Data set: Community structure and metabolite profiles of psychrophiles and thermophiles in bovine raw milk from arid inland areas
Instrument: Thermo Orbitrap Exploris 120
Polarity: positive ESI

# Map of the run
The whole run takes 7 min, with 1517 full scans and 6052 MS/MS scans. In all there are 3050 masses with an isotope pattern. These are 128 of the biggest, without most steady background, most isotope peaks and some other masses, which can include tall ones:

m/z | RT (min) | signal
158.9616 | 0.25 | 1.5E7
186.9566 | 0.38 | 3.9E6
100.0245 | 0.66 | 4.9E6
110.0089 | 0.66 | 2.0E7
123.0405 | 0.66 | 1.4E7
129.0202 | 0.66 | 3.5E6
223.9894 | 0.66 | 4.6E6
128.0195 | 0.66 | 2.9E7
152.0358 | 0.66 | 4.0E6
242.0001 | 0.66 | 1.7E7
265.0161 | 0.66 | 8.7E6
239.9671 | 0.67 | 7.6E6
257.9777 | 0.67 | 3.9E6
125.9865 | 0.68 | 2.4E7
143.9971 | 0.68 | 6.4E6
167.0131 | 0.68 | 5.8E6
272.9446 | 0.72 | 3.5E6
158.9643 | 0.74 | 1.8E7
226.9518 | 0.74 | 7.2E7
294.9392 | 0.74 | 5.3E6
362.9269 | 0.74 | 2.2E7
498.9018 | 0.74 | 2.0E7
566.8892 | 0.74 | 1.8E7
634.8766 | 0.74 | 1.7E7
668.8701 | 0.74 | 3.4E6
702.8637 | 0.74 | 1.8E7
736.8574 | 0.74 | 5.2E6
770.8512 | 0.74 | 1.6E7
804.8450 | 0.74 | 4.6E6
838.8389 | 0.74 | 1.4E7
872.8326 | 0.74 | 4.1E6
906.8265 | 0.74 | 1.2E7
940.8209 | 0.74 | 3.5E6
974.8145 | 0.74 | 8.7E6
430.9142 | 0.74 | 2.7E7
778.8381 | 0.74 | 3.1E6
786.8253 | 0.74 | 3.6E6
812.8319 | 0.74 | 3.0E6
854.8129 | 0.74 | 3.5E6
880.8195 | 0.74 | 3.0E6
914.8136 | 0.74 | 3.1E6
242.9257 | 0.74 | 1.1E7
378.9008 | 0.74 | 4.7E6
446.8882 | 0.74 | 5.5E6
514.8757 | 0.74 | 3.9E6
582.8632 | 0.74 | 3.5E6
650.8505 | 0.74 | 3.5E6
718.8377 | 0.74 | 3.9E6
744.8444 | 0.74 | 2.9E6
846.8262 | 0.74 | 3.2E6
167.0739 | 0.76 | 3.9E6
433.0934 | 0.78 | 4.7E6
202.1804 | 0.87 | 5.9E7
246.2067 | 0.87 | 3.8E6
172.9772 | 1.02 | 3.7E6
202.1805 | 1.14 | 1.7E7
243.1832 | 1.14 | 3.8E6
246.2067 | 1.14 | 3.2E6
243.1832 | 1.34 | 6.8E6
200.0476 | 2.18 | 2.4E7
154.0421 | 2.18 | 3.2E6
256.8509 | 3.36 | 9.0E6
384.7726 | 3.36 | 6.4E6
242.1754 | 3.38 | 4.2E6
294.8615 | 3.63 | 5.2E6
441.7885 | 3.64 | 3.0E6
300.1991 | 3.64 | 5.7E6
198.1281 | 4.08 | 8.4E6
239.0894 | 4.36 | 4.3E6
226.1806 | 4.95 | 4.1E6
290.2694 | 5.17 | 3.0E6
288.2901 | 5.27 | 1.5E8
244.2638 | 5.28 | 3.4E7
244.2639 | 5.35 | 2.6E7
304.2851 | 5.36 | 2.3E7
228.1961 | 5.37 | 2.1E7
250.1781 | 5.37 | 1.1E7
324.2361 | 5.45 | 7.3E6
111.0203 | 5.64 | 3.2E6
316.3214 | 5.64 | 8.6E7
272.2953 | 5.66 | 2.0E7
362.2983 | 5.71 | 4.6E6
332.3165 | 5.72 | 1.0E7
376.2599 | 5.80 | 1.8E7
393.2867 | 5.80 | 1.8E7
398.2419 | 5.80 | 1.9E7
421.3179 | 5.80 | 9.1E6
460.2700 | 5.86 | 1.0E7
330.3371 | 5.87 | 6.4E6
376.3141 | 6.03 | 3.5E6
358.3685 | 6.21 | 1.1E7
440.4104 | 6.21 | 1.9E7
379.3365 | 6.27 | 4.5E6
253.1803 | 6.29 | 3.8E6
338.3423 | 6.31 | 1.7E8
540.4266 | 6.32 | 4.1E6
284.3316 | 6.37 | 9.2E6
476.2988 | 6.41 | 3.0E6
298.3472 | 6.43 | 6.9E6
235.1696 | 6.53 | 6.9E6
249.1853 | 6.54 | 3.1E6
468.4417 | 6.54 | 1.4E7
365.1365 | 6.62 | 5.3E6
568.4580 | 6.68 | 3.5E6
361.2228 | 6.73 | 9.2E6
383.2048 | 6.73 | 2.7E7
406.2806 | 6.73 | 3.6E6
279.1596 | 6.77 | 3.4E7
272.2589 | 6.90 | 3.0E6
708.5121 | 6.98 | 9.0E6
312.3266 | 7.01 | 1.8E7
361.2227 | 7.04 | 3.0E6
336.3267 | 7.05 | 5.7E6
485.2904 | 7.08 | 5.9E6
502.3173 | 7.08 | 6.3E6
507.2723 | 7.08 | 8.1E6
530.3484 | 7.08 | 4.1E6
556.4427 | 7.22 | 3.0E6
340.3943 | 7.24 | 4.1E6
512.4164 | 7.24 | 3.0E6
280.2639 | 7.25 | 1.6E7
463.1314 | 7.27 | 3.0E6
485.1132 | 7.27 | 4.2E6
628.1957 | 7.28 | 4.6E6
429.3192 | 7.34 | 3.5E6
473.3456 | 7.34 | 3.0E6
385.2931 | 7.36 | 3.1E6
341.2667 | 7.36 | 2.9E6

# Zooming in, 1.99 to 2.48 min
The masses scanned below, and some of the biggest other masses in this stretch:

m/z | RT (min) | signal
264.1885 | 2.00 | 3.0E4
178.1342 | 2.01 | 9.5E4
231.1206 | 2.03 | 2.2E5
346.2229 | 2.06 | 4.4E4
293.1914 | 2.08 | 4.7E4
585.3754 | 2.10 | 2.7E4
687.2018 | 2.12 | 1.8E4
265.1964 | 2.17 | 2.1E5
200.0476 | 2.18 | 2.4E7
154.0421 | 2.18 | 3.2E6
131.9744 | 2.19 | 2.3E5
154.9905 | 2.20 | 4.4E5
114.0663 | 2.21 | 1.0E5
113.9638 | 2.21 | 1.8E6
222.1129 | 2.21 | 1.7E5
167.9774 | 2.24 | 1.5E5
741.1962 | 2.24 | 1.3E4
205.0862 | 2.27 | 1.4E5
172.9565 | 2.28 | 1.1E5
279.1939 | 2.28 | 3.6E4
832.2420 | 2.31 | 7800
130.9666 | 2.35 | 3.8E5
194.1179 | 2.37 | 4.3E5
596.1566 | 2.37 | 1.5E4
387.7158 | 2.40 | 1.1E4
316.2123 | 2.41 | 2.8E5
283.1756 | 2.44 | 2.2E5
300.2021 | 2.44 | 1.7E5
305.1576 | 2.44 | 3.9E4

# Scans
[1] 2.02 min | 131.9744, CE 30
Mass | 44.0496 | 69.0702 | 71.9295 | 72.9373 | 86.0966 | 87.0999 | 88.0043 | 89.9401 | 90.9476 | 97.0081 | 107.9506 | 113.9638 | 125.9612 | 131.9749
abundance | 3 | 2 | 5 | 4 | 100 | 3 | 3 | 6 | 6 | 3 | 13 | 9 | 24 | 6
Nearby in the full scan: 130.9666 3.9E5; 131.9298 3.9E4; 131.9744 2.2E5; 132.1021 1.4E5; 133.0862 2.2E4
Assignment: Reads as iron adduct ion (FeC2H6NO2+). A better scan would help confirm this. Estimated probability 0.95.

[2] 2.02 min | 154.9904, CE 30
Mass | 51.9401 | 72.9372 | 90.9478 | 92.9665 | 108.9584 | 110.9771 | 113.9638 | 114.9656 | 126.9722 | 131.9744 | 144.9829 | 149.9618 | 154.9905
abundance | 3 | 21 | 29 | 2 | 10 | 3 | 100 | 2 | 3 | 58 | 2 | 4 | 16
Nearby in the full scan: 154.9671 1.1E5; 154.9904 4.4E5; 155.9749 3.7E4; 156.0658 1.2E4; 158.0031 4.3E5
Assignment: Reads as inorganic or metal-containing ion. Estimated probability 0.80.

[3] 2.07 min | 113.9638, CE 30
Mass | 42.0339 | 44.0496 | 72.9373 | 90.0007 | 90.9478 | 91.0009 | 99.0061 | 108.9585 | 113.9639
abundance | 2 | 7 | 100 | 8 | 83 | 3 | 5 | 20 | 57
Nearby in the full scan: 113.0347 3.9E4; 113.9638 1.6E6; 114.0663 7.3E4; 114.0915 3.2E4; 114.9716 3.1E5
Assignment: Reads as iron adduct ion (FeC2H4NO+). Estimated probability 0.97.

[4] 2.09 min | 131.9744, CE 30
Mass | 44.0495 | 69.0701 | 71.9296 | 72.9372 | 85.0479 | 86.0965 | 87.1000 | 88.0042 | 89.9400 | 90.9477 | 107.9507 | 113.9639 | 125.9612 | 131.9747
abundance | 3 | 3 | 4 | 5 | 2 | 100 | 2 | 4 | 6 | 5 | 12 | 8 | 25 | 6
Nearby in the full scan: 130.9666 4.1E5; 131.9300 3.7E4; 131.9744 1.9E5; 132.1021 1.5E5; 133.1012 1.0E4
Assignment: Reads as iron adduct ion (FeC2H6NO2+). A better scan would help confirm this. Estimated probability 0.95. The spectrum may be mixed.

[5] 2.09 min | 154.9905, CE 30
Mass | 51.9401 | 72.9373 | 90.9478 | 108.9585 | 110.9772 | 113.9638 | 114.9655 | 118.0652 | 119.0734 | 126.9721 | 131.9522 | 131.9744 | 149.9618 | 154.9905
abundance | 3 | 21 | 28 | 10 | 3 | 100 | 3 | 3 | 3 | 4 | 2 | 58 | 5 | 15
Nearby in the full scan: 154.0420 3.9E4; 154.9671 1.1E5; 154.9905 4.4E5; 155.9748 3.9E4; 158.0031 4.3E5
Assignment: Reads as inorganic or metal-containing ion. Estimated probability 0.80.

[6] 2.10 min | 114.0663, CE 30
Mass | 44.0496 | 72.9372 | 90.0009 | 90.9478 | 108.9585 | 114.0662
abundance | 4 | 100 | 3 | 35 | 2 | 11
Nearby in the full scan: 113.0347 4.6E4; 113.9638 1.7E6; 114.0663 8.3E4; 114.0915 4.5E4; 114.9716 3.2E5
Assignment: Tentative composition C4H8N3O+. Some main peaks are unassigned, so the spectrum may be mixed. The spectrum may be mixed.

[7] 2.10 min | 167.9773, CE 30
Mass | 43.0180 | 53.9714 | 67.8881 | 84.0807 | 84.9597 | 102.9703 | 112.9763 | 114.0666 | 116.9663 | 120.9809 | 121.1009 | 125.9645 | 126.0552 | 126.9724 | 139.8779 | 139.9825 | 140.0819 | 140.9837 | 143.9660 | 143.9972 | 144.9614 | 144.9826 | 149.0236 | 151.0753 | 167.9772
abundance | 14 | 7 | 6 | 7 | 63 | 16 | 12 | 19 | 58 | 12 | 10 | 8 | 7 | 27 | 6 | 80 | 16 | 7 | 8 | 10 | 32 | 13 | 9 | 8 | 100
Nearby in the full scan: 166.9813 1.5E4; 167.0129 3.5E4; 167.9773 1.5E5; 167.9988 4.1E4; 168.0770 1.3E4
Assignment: Reads as inorganic or metal-containing ion. Estimated probability 0.80.

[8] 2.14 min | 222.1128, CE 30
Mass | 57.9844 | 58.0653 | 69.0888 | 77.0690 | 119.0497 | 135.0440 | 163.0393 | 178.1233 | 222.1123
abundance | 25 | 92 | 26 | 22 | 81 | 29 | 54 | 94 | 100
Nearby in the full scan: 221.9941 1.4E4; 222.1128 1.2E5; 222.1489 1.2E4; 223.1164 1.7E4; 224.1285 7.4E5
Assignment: The ion is C12H16NO3+. Estimated probability 1.00.
Peaks:
- 58.0653 C3H8N+ (C9H8O3 lost)
- 119.0497 C8H7O+ (C4H9NO2 lost)
- 135.0440 C8H7O2+ (C4H9NO lost)
- 163.0393 C9H7O3+ (C3H9N lost)
- 178.1233 C11H16NO+ (CO2 lost)
- 222.1123 precursor
Structure candidates for C12H16NO3 [M]+, most likely first:
- 0.09 C[N+](C)(C)CC(=O)c1ccc(C(=O)O)cc1 (in silico)
- 0.07 C[N+](C)(C)C(C(=O)O)C(=O)c1ccccc1 (in silico)
- 0.84 not listed

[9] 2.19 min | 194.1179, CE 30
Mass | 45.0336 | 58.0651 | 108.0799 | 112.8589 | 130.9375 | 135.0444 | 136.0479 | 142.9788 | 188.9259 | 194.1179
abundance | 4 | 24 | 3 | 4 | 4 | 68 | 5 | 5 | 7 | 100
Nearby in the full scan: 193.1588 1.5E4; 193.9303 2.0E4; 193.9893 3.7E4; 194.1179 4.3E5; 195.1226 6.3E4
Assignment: The ion is C11H16NO2+. Estimated probability 0.99.
Peaks:
- 45.0336 C2H5O+ (C9H11NO lost)
- 58.0651 C3H8N+ (C8H8O2 lost)
- 135.0444 C8H7O2+ (C3H9N lost)
- 194.1179 precursor
Structure candidates, most likely first:
- 0.38 (3-carboxyphenyl)methyl-trimethylazanium, C[N+](C)(C)Cc1cccc(C(=O)O)c1 as [M]+
- 0.14 (4-carboxyphenyl)methyl-trimethylazanium, C[N+](C)(C)Cc1ccc(C(=O)O)cc1 as [M]+
- 0.05 1,3-Benzodioxolylbutanamine, CCC(N)Cc1ccc2c(c1)OCO2 as [M+H]+
- 0.43 not listed

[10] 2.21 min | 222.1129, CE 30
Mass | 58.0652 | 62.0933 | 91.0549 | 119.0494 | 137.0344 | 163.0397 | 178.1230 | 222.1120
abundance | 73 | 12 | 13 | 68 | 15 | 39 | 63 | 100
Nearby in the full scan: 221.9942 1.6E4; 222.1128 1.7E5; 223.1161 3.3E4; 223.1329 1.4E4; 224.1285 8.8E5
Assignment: The ion is C12H16NO3+. Estimated probability 1.00.
Peaks:
- 58.0652 C3H8N+ (C9H8O3 lost)
- 91.0549 C7H7+ (C5H9NO3 lost)
- 119.0494 C8H7O+ (C4H9NO2 lost)
- 163.0397 C9H7O3+ (C3H9N lost)
- 178.1230 C11H16NO+ (CO2 lost)
- 222.1120 precursor
Structure candidates for C12H16NO3 [M]+, most likely first:
- 0.09 C[N+](C)(C)CC(=O)c1ccc(C(=O)O)cc1 (in silico)
- 0.07 C[N+](C)(C)C(C(=O)O)C(=O)c1ccccc1 (in silico)
- 0.84 not listed

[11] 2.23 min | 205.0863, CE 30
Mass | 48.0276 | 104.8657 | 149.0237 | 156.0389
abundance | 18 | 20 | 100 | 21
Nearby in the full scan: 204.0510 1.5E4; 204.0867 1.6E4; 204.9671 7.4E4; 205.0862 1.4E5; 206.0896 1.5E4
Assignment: The ion is C12H13O3+. Estimated probability 0.95.
Peaks:
- 149.0237 C8H5O3+ (C4H8 lost)
Structure candidates for C12H14O4 [M+H-H2O]+, most likely first:
- 0.11 Monobutyl phthalate, CCCCOC(=O)c1ccccc1C(=O)O
- 0.89 not listed

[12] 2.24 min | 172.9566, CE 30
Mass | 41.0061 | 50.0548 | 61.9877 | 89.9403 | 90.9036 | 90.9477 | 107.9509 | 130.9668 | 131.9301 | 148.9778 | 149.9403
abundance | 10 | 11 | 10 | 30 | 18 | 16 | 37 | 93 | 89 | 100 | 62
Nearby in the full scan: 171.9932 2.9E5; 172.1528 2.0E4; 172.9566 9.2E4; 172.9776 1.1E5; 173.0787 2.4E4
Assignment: Reads as inorganic or metal-containing ion. Estimated probability 0.80. The spectrum may be mixed.

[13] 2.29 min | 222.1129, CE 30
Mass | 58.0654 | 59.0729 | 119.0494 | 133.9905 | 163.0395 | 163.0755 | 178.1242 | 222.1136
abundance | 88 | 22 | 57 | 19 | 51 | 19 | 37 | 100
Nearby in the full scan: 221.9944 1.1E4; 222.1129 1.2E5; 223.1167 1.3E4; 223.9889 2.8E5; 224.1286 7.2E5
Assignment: The ion is C12H16NO3+. Estimated probability 1.00.
Peaks:
- 58.0654 C3H8N+ (C9H8O3 lost)
- 119.0494 C8H7O+ (C4H9NO2 lost)
- 163.0395 C9H7O3+ (C3H9N lost)
- 163.0755 C10H11O2+ (C2H5NO lost)
- 222.1136 precursor
Structure candidates for C12H16NO3 [M]+, most likely first:
- 0.09 C[N+](C)(C)CC(=O)c1ccc(C(=O)O)cc1 (in silico)
- 0.07 C[N+](C)(C)C(C(=O)O)C(=O)c1ccccc1 (in silico)
- 0.84 not listed

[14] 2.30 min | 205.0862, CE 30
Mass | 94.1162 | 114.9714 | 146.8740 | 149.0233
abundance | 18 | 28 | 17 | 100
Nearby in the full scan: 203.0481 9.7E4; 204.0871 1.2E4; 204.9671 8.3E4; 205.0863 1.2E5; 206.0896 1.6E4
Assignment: The ion is C12H13O3+. Estimated probability 1.00.
Peaks:
- 149.0233 C8H5O3+ (C4H8 lost)
Structure candidates for C12H14O4 [M+H-H2O]+, most likely first:
- 0.11 Monobutyl phthalate, CCCCOC(=O)c1ccccc1C(=O)O
- 0.89 not listed

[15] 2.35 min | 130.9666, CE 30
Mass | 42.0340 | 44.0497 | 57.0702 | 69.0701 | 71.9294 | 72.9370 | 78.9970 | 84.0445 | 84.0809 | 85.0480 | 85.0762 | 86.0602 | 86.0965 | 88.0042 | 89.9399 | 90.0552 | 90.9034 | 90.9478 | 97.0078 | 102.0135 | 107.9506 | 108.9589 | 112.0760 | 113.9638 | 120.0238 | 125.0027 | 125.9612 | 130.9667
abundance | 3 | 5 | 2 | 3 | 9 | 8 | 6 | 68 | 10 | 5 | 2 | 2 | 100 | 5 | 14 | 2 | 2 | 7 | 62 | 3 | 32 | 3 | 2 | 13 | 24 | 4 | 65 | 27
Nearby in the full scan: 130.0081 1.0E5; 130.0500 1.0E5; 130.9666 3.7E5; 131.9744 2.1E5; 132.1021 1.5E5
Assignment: Unassigned.

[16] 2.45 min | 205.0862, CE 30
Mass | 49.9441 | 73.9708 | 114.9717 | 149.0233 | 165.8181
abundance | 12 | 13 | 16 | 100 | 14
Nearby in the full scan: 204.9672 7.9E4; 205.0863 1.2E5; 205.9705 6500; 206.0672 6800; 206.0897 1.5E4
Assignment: The ion is C12H13O3+. Estimated probability 1.00.
Peaks:
- 149.0233 C8H5O3+ (C4H8 lost)
Structure candidates for C12H14O4 [M+H-H2O]+, most likely first:
- 0.10 Monobutyl phthalate, CCCCOC(=O)c1ccccc1C(=O)O
- 0.90 not listed

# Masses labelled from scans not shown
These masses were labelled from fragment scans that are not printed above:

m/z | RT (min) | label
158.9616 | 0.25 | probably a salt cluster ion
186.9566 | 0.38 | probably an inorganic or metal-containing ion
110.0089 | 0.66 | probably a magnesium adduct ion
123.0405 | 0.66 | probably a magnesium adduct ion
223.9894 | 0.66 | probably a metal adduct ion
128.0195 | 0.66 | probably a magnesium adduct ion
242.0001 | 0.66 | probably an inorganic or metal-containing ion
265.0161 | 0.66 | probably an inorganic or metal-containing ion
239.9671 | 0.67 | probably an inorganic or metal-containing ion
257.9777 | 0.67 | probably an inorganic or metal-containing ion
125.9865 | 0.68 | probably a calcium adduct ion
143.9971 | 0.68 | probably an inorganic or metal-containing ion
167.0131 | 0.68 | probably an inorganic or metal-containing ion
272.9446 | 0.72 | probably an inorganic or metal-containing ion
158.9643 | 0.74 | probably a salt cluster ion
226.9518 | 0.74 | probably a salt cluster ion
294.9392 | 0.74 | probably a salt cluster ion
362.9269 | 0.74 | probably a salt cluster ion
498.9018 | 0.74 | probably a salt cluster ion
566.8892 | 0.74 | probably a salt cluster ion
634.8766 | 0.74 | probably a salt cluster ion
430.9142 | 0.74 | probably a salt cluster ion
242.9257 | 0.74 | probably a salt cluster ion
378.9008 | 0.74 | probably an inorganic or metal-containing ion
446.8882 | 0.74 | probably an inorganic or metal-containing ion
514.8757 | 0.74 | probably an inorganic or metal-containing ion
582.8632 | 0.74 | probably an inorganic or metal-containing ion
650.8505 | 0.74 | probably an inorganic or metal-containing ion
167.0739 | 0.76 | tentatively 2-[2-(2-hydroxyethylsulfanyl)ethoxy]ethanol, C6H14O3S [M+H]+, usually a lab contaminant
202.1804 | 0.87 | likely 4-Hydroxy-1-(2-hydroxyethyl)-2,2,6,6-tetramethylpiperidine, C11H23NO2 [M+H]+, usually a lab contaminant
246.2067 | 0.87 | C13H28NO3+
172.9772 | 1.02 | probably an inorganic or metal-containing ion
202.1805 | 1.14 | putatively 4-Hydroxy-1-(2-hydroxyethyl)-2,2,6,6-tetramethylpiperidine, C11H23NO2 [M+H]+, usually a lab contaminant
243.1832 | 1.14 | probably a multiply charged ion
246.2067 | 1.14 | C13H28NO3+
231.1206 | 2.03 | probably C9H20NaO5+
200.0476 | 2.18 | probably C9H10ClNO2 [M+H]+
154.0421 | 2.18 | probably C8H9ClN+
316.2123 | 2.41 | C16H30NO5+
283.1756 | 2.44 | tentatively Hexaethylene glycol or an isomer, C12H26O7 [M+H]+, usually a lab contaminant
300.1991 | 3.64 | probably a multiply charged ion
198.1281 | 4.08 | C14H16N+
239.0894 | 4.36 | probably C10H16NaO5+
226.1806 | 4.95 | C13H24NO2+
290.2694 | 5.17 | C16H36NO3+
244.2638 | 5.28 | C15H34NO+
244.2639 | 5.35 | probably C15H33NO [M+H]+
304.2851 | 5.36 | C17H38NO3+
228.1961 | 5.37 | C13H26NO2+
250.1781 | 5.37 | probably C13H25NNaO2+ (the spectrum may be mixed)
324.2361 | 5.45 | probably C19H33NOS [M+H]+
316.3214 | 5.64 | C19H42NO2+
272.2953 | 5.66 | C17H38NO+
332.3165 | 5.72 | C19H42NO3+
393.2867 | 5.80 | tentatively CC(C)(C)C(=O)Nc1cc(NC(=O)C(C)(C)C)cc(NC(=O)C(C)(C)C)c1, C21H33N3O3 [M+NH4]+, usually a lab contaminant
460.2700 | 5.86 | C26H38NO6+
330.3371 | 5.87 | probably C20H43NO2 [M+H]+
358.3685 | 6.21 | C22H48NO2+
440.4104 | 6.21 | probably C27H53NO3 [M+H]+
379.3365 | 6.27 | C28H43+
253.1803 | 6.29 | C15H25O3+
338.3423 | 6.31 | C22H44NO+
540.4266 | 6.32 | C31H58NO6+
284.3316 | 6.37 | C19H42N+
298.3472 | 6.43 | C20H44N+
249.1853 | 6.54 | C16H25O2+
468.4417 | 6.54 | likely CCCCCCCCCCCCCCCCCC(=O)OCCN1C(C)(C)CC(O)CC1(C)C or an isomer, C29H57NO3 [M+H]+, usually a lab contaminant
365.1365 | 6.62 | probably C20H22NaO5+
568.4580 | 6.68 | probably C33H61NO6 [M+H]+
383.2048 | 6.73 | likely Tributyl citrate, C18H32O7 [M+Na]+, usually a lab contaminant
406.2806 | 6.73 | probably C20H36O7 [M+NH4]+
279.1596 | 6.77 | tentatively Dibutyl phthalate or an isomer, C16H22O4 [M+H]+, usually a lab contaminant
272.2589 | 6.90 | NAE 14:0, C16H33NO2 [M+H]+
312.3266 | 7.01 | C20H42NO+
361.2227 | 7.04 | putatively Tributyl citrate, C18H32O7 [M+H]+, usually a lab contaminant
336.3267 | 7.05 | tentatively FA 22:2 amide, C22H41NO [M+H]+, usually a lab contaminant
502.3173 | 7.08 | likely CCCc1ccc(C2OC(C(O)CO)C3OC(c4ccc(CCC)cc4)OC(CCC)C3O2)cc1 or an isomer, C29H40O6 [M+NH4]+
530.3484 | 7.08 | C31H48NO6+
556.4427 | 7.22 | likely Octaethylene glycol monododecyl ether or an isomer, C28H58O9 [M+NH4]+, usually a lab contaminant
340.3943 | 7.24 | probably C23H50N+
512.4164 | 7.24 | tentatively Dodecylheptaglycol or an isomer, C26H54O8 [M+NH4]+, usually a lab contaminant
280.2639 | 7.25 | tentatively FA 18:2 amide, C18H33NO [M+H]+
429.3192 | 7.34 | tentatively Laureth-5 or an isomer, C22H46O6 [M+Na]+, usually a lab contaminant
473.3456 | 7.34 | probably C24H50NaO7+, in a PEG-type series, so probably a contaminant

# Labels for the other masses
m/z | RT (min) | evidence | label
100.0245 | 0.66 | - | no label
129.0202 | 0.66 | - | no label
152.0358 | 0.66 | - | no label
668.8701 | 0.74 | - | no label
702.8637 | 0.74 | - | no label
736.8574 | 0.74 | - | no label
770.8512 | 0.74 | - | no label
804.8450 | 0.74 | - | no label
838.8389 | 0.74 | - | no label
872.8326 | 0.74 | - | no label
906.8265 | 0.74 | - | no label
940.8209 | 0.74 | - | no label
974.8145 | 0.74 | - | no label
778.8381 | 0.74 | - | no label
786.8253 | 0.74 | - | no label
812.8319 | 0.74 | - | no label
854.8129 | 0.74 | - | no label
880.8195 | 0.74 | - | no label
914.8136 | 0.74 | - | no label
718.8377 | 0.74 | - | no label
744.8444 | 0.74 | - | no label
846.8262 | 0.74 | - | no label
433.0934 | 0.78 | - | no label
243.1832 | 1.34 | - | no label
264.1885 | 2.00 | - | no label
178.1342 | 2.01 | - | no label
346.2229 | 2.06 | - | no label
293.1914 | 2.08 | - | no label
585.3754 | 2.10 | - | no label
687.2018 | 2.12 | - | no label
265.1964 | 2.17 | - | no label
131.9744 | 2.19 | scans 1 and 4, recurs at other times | probably an iron adduct ion (perhaps background, or a peak's tail)
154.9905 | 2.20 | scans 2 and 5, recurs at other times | probably an inorganic or metal-containing ion (perhaps background, or a peak's tail)
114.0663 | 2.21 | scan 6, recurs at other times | tentatively C4H8N3O+ (the spectrum may be mixed) (perhaps background, or a peak's tail)
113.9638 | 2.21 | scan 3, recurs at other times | probably an iron adduct ion (perhaps background, or a peak's tail)
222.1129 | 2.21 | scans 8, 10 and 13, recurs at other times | C12H16NO3+ (perhaps background, or a peak's tail)
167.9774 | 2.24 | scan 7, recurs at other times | probably an inorganic or metal-containing ion (perhaps background, or a peak's tail)
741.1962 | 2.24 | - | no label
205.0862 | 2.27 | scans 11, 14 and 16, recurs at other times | C12H13O3+ (perhaps background, or a peak's tail)
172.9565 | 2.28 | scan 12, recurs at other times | probably an inorganic or metal-containing ion (perhaps background, or a peak's tail)
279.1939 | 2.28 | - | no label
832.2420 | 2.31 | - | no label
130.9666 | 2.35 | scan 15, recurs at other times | no label (perhaps background, or a peak's tail)
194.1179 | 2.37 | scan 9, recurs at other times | C11H16NO2+ (perhaps background, or a peak's tail)
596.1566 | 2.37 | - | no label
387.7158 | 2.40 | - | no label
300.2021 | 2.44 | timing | probably [M+NH4]+ of the molecule that gives 283.1756 (tentatively Hexaethylene glycol or an isomer), usually a lab contaminant
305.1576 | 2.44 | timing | probably [M+Na]+ of the molecule that gives 283.1756 (tentatively Hexaethylene glycol or an isomer), usually a lab contaminant
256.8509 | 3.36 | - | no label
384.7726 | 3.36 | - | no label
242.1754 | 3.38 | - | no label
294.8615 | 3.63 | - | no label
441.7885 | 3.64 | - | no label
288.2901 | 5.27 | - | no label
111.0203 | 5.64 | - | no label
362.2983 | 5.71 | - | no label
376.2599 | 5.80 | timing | probably [M+H]+ of the molecule that gives 393.2867 (C21H33N3O3), usually a lab contaminant
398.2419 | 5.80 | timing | probably [M+Na]+ of the molecule that gives 393.2867 (C21H33N3O3), usually a lab contaminant
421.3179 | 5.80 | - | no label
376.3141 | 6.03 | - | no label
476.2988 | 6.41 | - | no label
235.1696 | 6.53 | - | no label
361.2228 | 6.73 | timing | probably [M+H]+ of the molecule that gives 383.2048 (likely Tributyl citrate), usually a lab contaminant
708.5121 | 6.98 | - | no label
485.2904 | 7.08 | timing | probably [M+H]+ of the molecule that gives 502.3173 (C29H40O6)
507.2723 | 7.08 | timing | probably [M+Na]+ of the molecule that gives 502.3173 (C29H40O6)
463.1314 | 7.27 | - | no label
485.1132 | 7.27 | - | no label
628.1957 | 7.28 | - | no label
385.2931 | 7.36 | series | probably an ethoxylated polymer, one of a series 44.026 Da apart in neutral mass
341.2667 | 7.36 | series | probably an ethoxylated polymer, one of a series 44.026 Da apart in neutral mass

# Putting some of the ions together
- At 2.44 min, 3 masses probably come from one molecule, tentatively Hexaethylene glycol or an isomer (C12H26O7), usually a lab contaminant: 283.1756 [M+H]+, 305.1576 [M+Na]+ and 300.2021 [M+NH4]+.
- At 5.80 min, 3 masses probably come from one molecule, tentatively CC(C)(C)C(=O)Nc1cc(NC(=O)C(C)(C)C)cc(NC(=O)C(C)(C)C)c1 (C21H33N3O3), usually a lab contaminant: 393.2867 [M+NH4]+, 376.2599 [M+H]+ and 398.2419 [M+Na]+.
- At 6.73 min, 2 masses probably come from one molecule, likely Tributyl citrate (C18H32O7), usually a lab contaminant: 383.2048 [M+Na]+ and 361.2228 [M+H]+.
- At 7.08 min, 3 masses probably come from one molecule, likely CCCc1ccc(C2OC(C(O)CO)C3OC(c4ccc(CCC)cc4)OC(CCC)C3O2)cc1 or an isomer (C29H40O6): 502.3173 [M+NH4]+, 485.2904 [M+H]+ and 507.2723 [M+Na]+.